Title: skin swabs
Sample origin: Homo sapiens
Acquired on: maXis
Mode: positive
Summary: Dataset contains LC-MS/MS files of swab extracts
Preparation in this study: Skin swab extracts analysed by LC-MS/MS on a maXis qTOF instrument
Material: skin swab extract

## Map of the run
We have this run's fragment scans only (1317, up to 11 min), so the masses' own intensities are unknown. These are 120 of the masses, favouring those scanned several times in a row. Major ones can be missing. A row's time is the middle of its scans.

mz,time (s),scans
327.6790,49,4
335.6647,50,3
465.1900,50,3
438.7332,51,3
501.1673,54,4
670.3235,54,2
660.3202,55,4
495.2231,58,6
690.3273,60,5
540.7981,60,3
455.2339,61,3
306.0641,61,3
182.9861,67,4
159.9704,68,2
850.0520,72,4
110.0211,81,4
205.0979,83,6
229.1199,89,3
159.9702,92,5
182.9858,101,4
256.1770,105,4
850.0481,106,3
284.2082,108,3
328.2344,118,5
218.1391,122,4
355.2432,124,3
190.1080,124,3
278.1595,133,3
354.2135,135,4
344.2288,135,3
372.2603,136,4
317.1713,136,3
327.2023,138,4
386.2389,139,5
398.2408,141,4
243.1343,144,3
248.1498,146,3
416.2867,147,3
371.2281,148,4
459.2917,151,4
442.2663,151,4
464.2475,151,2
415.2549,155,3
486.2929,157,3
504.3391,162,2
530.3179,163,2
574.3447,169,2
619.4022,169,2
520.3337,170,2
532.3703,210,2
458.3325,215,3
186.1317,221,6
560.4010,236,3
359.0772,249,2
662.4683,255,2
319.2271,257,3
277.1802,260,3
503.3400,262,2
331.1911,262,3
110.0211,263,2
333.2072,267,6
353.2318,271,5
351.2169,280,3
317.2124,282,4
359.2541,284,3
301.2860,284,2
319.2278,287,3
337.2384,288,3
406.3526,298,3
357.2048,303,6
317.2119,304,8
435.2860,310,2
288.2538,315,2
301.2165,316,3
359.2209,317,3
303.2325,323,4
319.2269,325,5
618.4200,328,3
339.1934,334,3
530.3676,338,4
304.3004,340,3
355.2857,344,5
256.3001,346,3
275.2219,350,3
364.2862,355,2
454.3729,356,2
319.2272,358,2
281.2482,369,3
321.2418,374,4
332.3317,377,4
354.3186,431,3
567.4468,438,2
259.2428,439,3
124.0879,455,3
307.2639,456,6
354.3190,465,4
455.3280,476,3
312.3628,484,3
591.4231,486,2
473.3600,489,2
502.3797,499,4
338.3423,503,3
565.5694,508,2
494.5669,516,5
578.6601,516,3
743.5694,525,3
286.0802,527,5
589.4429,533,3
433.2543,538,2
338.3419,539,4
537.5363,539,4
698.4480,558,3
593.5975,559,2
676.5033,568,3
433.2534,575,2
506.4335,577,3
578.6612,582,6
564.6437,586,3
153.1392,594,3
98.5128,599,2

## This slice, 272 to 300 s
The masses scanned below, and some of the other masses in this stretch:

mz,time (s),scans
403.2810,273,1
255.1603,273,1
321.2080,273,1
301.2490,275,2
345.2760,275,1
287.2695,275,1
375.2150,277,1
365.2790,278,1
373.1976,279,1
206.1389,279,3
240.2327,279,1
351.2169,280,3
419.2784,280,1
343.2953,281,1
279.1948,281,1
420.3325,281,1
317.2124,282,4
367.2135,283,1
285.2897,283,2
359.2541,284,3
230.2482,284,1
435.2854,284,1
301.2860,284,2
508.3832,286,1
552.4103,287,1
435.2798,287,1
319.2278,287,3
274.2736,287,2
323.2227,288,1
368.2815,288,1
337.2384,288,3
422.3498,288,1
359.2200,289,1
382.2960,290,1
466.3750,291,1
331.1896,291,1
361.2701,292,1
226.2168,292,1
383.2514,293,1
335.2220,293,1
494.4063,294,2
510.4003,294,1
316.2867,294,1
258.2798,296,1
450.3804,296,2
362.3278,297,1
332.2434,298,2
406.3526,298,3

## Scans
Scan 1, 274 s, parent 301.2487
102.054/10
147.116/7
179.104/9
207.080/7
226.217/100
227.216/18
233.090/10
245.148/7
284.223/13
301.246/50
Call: C16H33N2O3+; most likely C16H32N2O3 as [M+H]+. No structure assigned. Likely class: Carboxylic acids and derivatives. A better scan would help confirm this.
Structure candidates for C16H32N2O3 [M+H]+, most likely first: 2-[2-(dodecanoylamino)ethylamino]acetic acid, CCCCCCCCCCCC(=O)NCCNCC(=O)O 33%; other 67%
Peak assignments: m/z 102.054 C4H8NO2+; m/z 147.116 C11H15+; m/z 226.217 C14H28NO+ (C2H5NO2 lost); m/z 284.223 C16H30NO3+ (NH3 lost); m/z 301.246 C16H33N2O3+ precursor

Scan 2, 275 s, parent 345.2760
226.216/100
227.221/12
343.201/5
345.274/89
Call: C18H37N2O4+; most likely C18H36N2O4 as [M+H]+. No structure assigned. A better scan would help confirm this.
Structure candidates for C18H36N2O4 [M+H]+, most likely first: CCCCCCCCCCCC(=O)NCCN(CCO)CC(=O)O 35%; CCCCCCCCCCCC(=O)N(CCO)CCNCC(=O)O 3%; other 62%
Peak assignments: m/z 226.216 C14H28NO+; m/z 345.274 C18H37N2O4+ precursor

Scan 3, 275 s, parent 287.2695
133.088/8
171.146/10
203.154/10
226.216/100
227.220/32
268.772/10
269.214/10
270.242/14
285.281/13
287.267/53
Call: Ion formula probably C16H35N2O2+. A better scan would help confirm this.
Peak assignments: m/z 226.216 C14H28NO+ (C2H7NO lost); m/z 270.242 C16H32NO2+ (NH3 lost); m/z 287.267 C16H35N2O2+ precursor

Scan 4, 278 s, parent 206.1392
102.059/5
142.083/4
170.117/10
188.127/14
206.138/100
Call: [M+H]+ of C9H19NO4, probably Dexpanthenol, CC(C)(CO)C(O)C(=O)NCCCO.
Structure candidates for C9H19NO4 [M+H]+, most likely first: Dexpanthenol, CC(C)(CO)C(O)C(=O)NCCCO 73%; other 27%
Peak assignments: m/z 170.117 C9H16NO2+ (2 H2O lost); m/z 188.127 C9H18NO3+ (H2O lost); m/z 206.138 C9H20NO4+ precursor

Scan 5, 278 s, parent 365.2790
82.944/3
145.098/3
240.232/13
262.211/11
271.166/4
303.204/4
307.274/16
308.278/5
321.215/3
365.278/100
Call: Tentatively Lauramidopropyl betaine, CCCCCCCCCCCC(=O)NCCC[N+](C)(C)CC(=O)[O-] or a related isomer (C19H38N2O3, [M+Na]+).
Peak assignments: m/z 240.232 C15H30NO+; m/z 262.211 C15H29NNaO+; m/z 321.215 C16H30N2NaO3+ (C3H8 lost); m/z 365.278 C19H38N2NaO3+ precursor

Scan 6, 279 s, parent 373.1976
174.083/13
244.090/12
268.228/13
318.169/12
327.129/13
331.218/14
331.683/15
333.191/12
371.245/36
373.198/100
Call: The ion is C20H30NaO5+. This ion alone may not settle the call. Much of the strong signal is not assigned to this ion.

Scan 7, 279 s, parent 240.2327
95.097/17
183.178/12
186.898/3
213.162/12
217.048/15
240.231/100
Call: Ion formula probably C15H30NO+. May be an in-source fragment.

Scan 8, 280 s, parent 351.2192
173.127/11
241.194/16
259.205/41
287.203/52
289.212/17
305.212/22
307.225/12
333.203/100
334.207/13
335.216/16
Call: C20H31O5+; most likely C20H30O5 as [M+H]+. No structure assigned.
Peak assignments: m/z 241.194 C18H25+; m/z 259.205 C18H27O+ (C2H4O4 lost); m/z 287.203 C19H27O2+ (CH2O2 + H2O lost); m/z 289.212 C19H29O2+ (CH2O3 lost); m/z 305.212 C19H29O3+ (CH2O2 lost); m/z 307.225 C19H31O3+ (CO2 lost); m/z 333.203 C20H29O4+ (H2O lost)

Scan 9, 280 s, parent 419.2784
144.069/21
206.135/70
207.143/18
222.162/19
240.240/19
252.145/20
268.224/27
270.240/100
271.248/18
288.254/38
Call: Ion formula probably C25H39O5+. A better scan would help confirm this. Much of the strong signal is not assigned to this ion.

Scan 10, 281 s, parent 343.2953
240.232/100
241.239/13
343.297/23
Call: Comes out with scan 5, and the two masses fit one molecule, C19H38N2O3, as [M+Na]+ there and [M+H]+ here. That would make the ion C19H39N2O3+.
Peak assignments: m/z 240.232 C15H30NO+; m/z 343.297 C19H39N2O3+ precursor

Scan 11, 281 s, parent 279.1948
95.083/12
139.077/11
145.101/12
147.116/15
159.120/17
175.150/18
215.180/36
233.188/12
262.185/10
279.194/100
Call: The ion is C17H27O3+.
Structure candidates for C17H26O3 [M+H]+, most likely first: CCC1CC(CC)C2C3OC(C4C(=O)OC(C)(C)C34)C12 14%; CC1(C(=O)O)CCCC2(C)C3=C(CCC(O)C3)CCC12 4%; other 82%
Peak assignments: m/z 139.077 C8H11O2+; m/z 145.101 C11H13+; m/z 147.116 C11H15+; m/z 175.150 C13H19+; m/z 215.180 C16H23+ (CH2O2 + H2O lost); m/z 233.188 C16H25O+ (CH2O2 lost); m/z 279.194 C17H27O3+ precursor

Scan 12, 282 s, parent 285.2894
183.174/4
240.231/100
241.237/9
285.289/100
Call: C17H37N2O+; most likely C17H36N2O as [M+H]+. No structure assigned. A better scan would help confirm this.
Structure candidates for C17H36N2O [M+H]+, most likely first: N-[3-(Dimethylamino)propyl]dodecanamide, CCCCCCCCCCCC(=O)NCCCN(C)C 11%; N-[2-(dimethylamino)ethyl]tridecanamide, CCCCCCCCCCCCC(=O)NCCN(C)C 3%; other 86%
Peak assignments: m/z 183.174 C12H23O+; m/z 240.231 C15H30NO+ (C2H7N lost); m/z 285.289 C17H37N2O+ precursor

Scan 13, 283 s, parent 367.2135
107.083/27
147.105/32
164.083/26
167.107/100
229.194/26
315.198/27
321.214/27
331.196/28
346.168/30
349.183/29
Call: Ion formula probably C20H31O6+. The call may need more than this one scan.

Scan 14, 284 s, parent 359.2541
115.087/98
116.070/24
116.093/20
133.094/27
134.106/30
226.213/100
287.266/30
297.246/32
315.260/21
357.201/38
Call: C18H35N2O5+; most likely C18H34N2O5 as [M+H]+. No structure assigned.

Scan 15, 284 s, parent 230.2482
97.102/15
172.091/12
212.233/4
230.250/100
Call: The ion is C14H32NO+.

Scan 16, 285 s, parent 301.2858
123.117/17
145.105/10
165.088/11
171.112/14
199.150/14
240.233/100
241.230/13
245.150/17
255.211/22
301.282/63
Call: Ion formula probably C17H37N2O2+.
Structure candidates for C17H36N2O2 [M+H]+, most likely first: lauramidopropyl dimethylamine oxide, CCCCCCCCCCCC(=O)NCCC[N+](C)(C)[O-] 38%; other 62%
Peak assignments: m/z 123.117 C9H15+; m/z 240.233 C15H30NO+ (C2H7NO lost); m/z 301.282 C17H37N2O2+ precursor

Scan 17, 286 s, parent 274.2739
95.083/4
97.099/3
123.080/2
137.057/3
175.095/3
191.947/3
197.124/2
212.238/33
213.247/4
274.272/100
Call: Ion formula probably C16H36NO2+.
Peak assignments: m/z 212.238 C14H30N+ (C2H6O2 lost); m/z 274.272 C16H36NO2+ precursor

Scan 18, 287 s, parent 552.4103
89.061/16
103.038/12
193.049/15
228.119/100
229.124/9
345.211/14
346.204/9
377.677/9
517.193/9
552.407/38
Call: Fragments with one fitting formula: 103.038 C4H7O3+, 89.061 C4H9O2+. Formula: undetermined. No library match.

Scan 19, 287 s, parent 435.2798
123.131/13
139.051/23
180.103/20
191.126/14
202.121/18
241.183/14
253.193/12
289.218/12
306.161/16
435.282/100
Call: Mass differences fit C6H10O4 to 289.218. Formula: undetermined. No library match.

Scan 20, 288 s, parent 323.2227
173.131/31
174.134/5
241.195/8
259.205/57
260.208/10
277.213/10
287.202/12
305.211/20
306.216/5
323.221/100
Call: Ion formula probably C19H31O4+.
Peak assignments: m/z 173.131 C13H17+; m/z 241.195 C18H25+; m/z 259.205 C18H27O+ (CH2O2 + H2O lost); m/z 277.213 C18H29O2+ (CH2O2 lost); m/z 287.202 C19H27O2+ (2 H2O lost); m/z 305.211 C19H29O3+ (H2O lost); m/z 323.221 C19H31O4+ precursor

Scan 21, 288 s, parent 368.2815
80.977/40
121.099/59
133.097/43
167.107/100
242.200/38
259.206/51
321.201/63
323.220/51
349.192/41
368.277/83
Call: Ion formula probably C21H38NO4+. A better scan would help confirm this.

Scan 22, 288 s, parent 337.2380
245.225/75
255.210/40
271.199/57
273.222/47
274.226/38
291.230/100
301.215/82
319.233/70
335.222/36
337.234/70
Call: C20H33O4+; most likely C20H32O4 as [M+H]+. No structure assigned.
Peak assignments: m/z 245.225 C18H29+ (C2H4O4 lost); m/z 255.210 C19H27+; m/z 273.222 C19H29O+ (CH2O2 + H2O lost); m/z 291.230 C19H31O2+ (CH2O2 lost); m/z 301.215 C20H29O2+ (2 H2O lost); m/z 337.234 C20H33O4+ precursor

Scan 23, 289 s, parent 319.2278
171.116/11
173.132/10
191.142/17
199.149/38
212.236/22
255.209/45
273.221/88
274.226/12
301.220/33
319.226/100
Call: Comes out with scan 22, and together they fit one molecule, C20H32O4, as [M+H]+ there and [M+H-H2O]+ here. So this ion is probably C20H31O3+.
Peak assignments: m/z 171.116 C13H15+; m/z 173.132 C13H17+; m/z 191.142 C13H19O+; m/z 199.149 C15H19+; m/z 255.209 C19H27+ (CH2O2 + H2O lost); m/z 273.221 C19H29O+ (CH2O2 lost); m/z 319.226 C20H31O3+ precursor

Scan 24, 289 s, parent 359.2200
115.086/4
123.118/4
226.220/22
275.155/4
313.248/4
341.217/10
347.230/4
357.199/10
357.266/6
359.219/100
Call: Comes out with scan 22, and together they fit one molecule, C20H32O4, as [M+H]+ there and [M+Na]+ here. That would make the ion C20H32NaO4+.

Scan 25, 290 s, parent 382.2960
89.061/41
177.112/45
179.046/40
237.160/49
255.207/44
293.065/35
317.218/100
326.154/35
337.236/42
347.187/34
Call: Mass differences fit C2H7N to 337.236. Fragments with one fitting formula: 89.061 C4H9O2+. Formula: undetermined. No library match.

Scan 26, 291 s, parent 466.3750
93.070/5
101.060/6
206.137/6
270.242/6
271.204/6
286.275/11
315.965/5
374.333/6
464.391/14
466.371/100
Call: Fragments with one fitting formula: 93.070 C7H9+. Formula: undetermined. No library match.

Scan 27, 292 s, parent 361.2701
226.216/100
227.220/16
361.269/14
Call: C18H37N2O5+; most likely C18H36N2O5 as [M+H]+. No structure assigned.
Structure candidates for C18H36N2O5 [M+H]+, most likely first: CCCCCCCCCCCC(=O)NCCN(CC(=O)O)C(O)CO 45%; CCCCCCCCCCCC(=O)NCC[N+]([O-])(CCO)CC(=O)O (in silico) 4%; other 51%
Peak assignments: m/z 226.216 C14H28NO+; m/z 361.269 C18H37N2O5+ precursor

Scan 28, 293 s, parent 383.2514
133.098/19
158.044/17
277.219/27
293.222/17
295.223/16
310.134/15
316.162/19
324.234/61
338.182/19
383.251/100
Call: Elutes with scan 27, and together they fit one molecule, C18H36N2O5, as [M+H]+ there and [M+Na]+ here. That would make the ion C18H36N2NaO5+.

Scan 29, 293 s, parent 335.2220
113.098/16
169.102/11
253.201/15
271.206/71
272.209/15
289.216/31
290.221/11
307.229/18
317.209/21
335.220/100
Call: C20H31O4+; most likely C20H30O4 as [M+H]+. No structure assigned.
Structure candidates for C20H30O4 [M+H]+, most likely first: CC(C)C12CCC3(CCC4C(C)(C(=O)O)CCCC4(C)C3=O)C1O2 6%; CC(C)C(=O)CCC1C(C=O)=CCC2C(C)(C(=O)O)CCCC12C 4%; other 90%
Peak assignments: m/z 169.102 C13H13+; m/z 271.206 C19H27O+ (CH2O2 + H2O lost); m/z 289.216 C19H29O2+ (CH2O2 lost); m/z 307.229 C19H31O3+ (CO lost); m/z 317.209 C20H29O3+ (H2O lost); m/z 335.220 C20H31O4+ precursor

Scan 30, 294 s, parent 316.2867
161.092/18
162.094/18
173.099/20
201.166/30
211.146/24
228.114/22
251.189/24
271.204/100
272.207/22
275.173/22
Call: Ion formula probably C18H38NO3+. A better scan would help confirm this. Much of the strong signal is not assigned to this ion.

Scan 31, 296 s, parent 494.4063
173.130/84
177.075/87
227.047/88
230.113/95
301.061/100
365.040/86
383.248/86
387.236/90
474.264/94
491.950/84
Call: Ion formula probably C26H56NO7+. A better scan would help confirm this. Much of the strong signal is not assigned to this ion.

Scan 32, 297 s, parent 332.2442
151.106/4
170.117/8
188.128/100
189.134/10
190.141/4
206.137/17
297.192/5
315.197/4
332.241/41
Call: Candidate ion formulas, none certain: C17H34NO5+ 0.48. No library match.

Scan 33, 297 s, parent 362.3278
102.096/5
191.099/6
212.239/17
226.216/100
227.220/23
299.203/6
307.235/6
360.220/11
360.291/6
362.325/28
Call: Ion formula probably C20H44NO4+. A better scan would help confirm this.

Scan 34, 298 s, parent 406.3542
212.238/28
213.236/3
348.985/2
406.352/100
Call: Ion formula probably C22H48NO5+. A better scan would help confirm this.
Structure candidates for C22H47NO5 [M+H]+, most likely first: CCCCCCCCCCCCN(CCO)CCOCCOCCOCCO 44%; other 56%
Peak assignments: m/z 212.238 C14H30N+; m/z 406.352 C22H48NO5+ precursor

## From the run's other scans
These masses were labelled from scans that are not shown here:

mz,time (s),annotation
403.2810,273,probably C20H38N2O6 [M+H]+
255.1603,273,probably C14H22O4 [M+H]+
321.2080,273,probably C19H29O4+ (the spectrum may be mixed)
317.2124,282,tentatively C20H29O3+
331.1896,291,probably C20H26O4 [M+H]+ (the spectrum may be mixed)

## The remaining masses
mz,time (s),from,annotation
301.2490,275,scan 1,probably C16H32N2O3 [M+H]+
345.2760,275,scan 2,probably C18H36N2O4 [M+H]+
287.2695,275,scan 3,tentatively C16H35N2O2+
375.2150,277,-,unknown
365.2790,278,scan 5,"tentatively Lauramidopropyl betaine or an isomer, C19H38N2O3 [M+Na]+, usually a lab contaminant"
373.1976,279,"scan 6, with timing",probably [M+Na]+ of the molecule that gives 351.2169 (C20H30O5)
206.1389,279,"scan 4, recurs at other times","likely Dexpanthenol, C9H19NO4 [M+H]+ (perhaps background, or a peak's tail)"
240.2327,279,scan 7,tentatively C15H30NO+
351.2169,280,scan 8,probably C20H30O5 [M+H]+
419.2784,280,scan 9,tentatively C25H39O5+ (the spectrum may be mixed)
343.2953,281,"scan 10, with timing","probably [M+H]+ of the molecule that gives 365.2790 (tentatively Lauramidopropyl betaine or an isomer), usually a lab contaminant"
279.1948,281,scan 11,C17H27O3+
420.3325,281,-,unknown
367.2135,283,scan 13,tentatively C20H31O6+
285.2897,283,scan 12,probably C17H36N2O [M+H]+
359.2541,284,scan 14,probably C18H34N2O5 [M+H]+
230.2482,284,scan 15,probably C14H32NO+
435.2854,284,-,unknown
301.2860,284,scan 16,tentatively C17H37N2O2+
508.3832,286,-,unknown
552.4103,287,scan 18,unknown
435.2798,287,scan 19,unknown
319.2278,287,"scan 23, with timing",probably [M+H-H2O]+ of the molecule that gives 337.2384 (C20H32O4)
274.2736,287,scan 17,tentatively C16H36NO2+
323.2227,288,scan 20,tentatively C19H31O4+
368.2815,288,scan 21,tentatively C21H38NO4+
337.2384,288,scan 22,probably C20H32O4 [M+H]+
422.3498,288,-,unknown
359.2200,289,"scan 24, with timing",probably [M+Na]+ of the molecule that gives 337.2384 (C20H32O4)
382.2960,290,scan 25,unknown
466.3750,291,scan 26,unknown
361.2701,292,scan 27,probably C18H36N2O5 [M+H]+
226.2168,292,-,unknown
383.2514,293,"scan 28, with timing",probably [M+Na]+ of the molecule that gives 361.2701 (C18H36N2O5)
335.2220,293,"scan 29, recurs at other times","probably C20H30O4 [M+H]+ (perhaps background, or a peak's tail)"
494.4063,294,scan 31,tentatively C26H56NO7+ (the spectrum may be mixed)
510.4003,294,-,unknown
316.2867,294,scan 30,tentatively C18H38NO3+ (the spectrum may be mixed)
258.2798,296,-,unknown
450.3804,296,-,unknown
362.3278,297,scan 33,tentatively C20H44NO4+
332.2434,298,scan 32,unknown
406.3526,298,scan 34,tentatively C22H48NO5+

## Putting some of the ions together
- At 278 s, 2 masses probably come from one molecule, tentatively Lauramidopropyl betaine or an isomer (C19H38N2O3), usually a lab contaminant: 365.2790 [M+Na]+ and 343.2953 [M+H]+.
- At 280 s, 2 masses probably come from one molecule, C20H30O5: 351.2169 [M+H]+ and 373.1976 [M+Na]+.
- At 288 s, 3 masses probably come from one molecule, C20H32O4: 337.2384 [M+H]+, 359.2200 [M+Na]+ and 319.2278 [M+H-H2O]+.
- At 292 s, 2 masses probably come from one molecule, C18H36N2O5: 361.2701 [M+H]+ and 383.2514 [M+Na]+.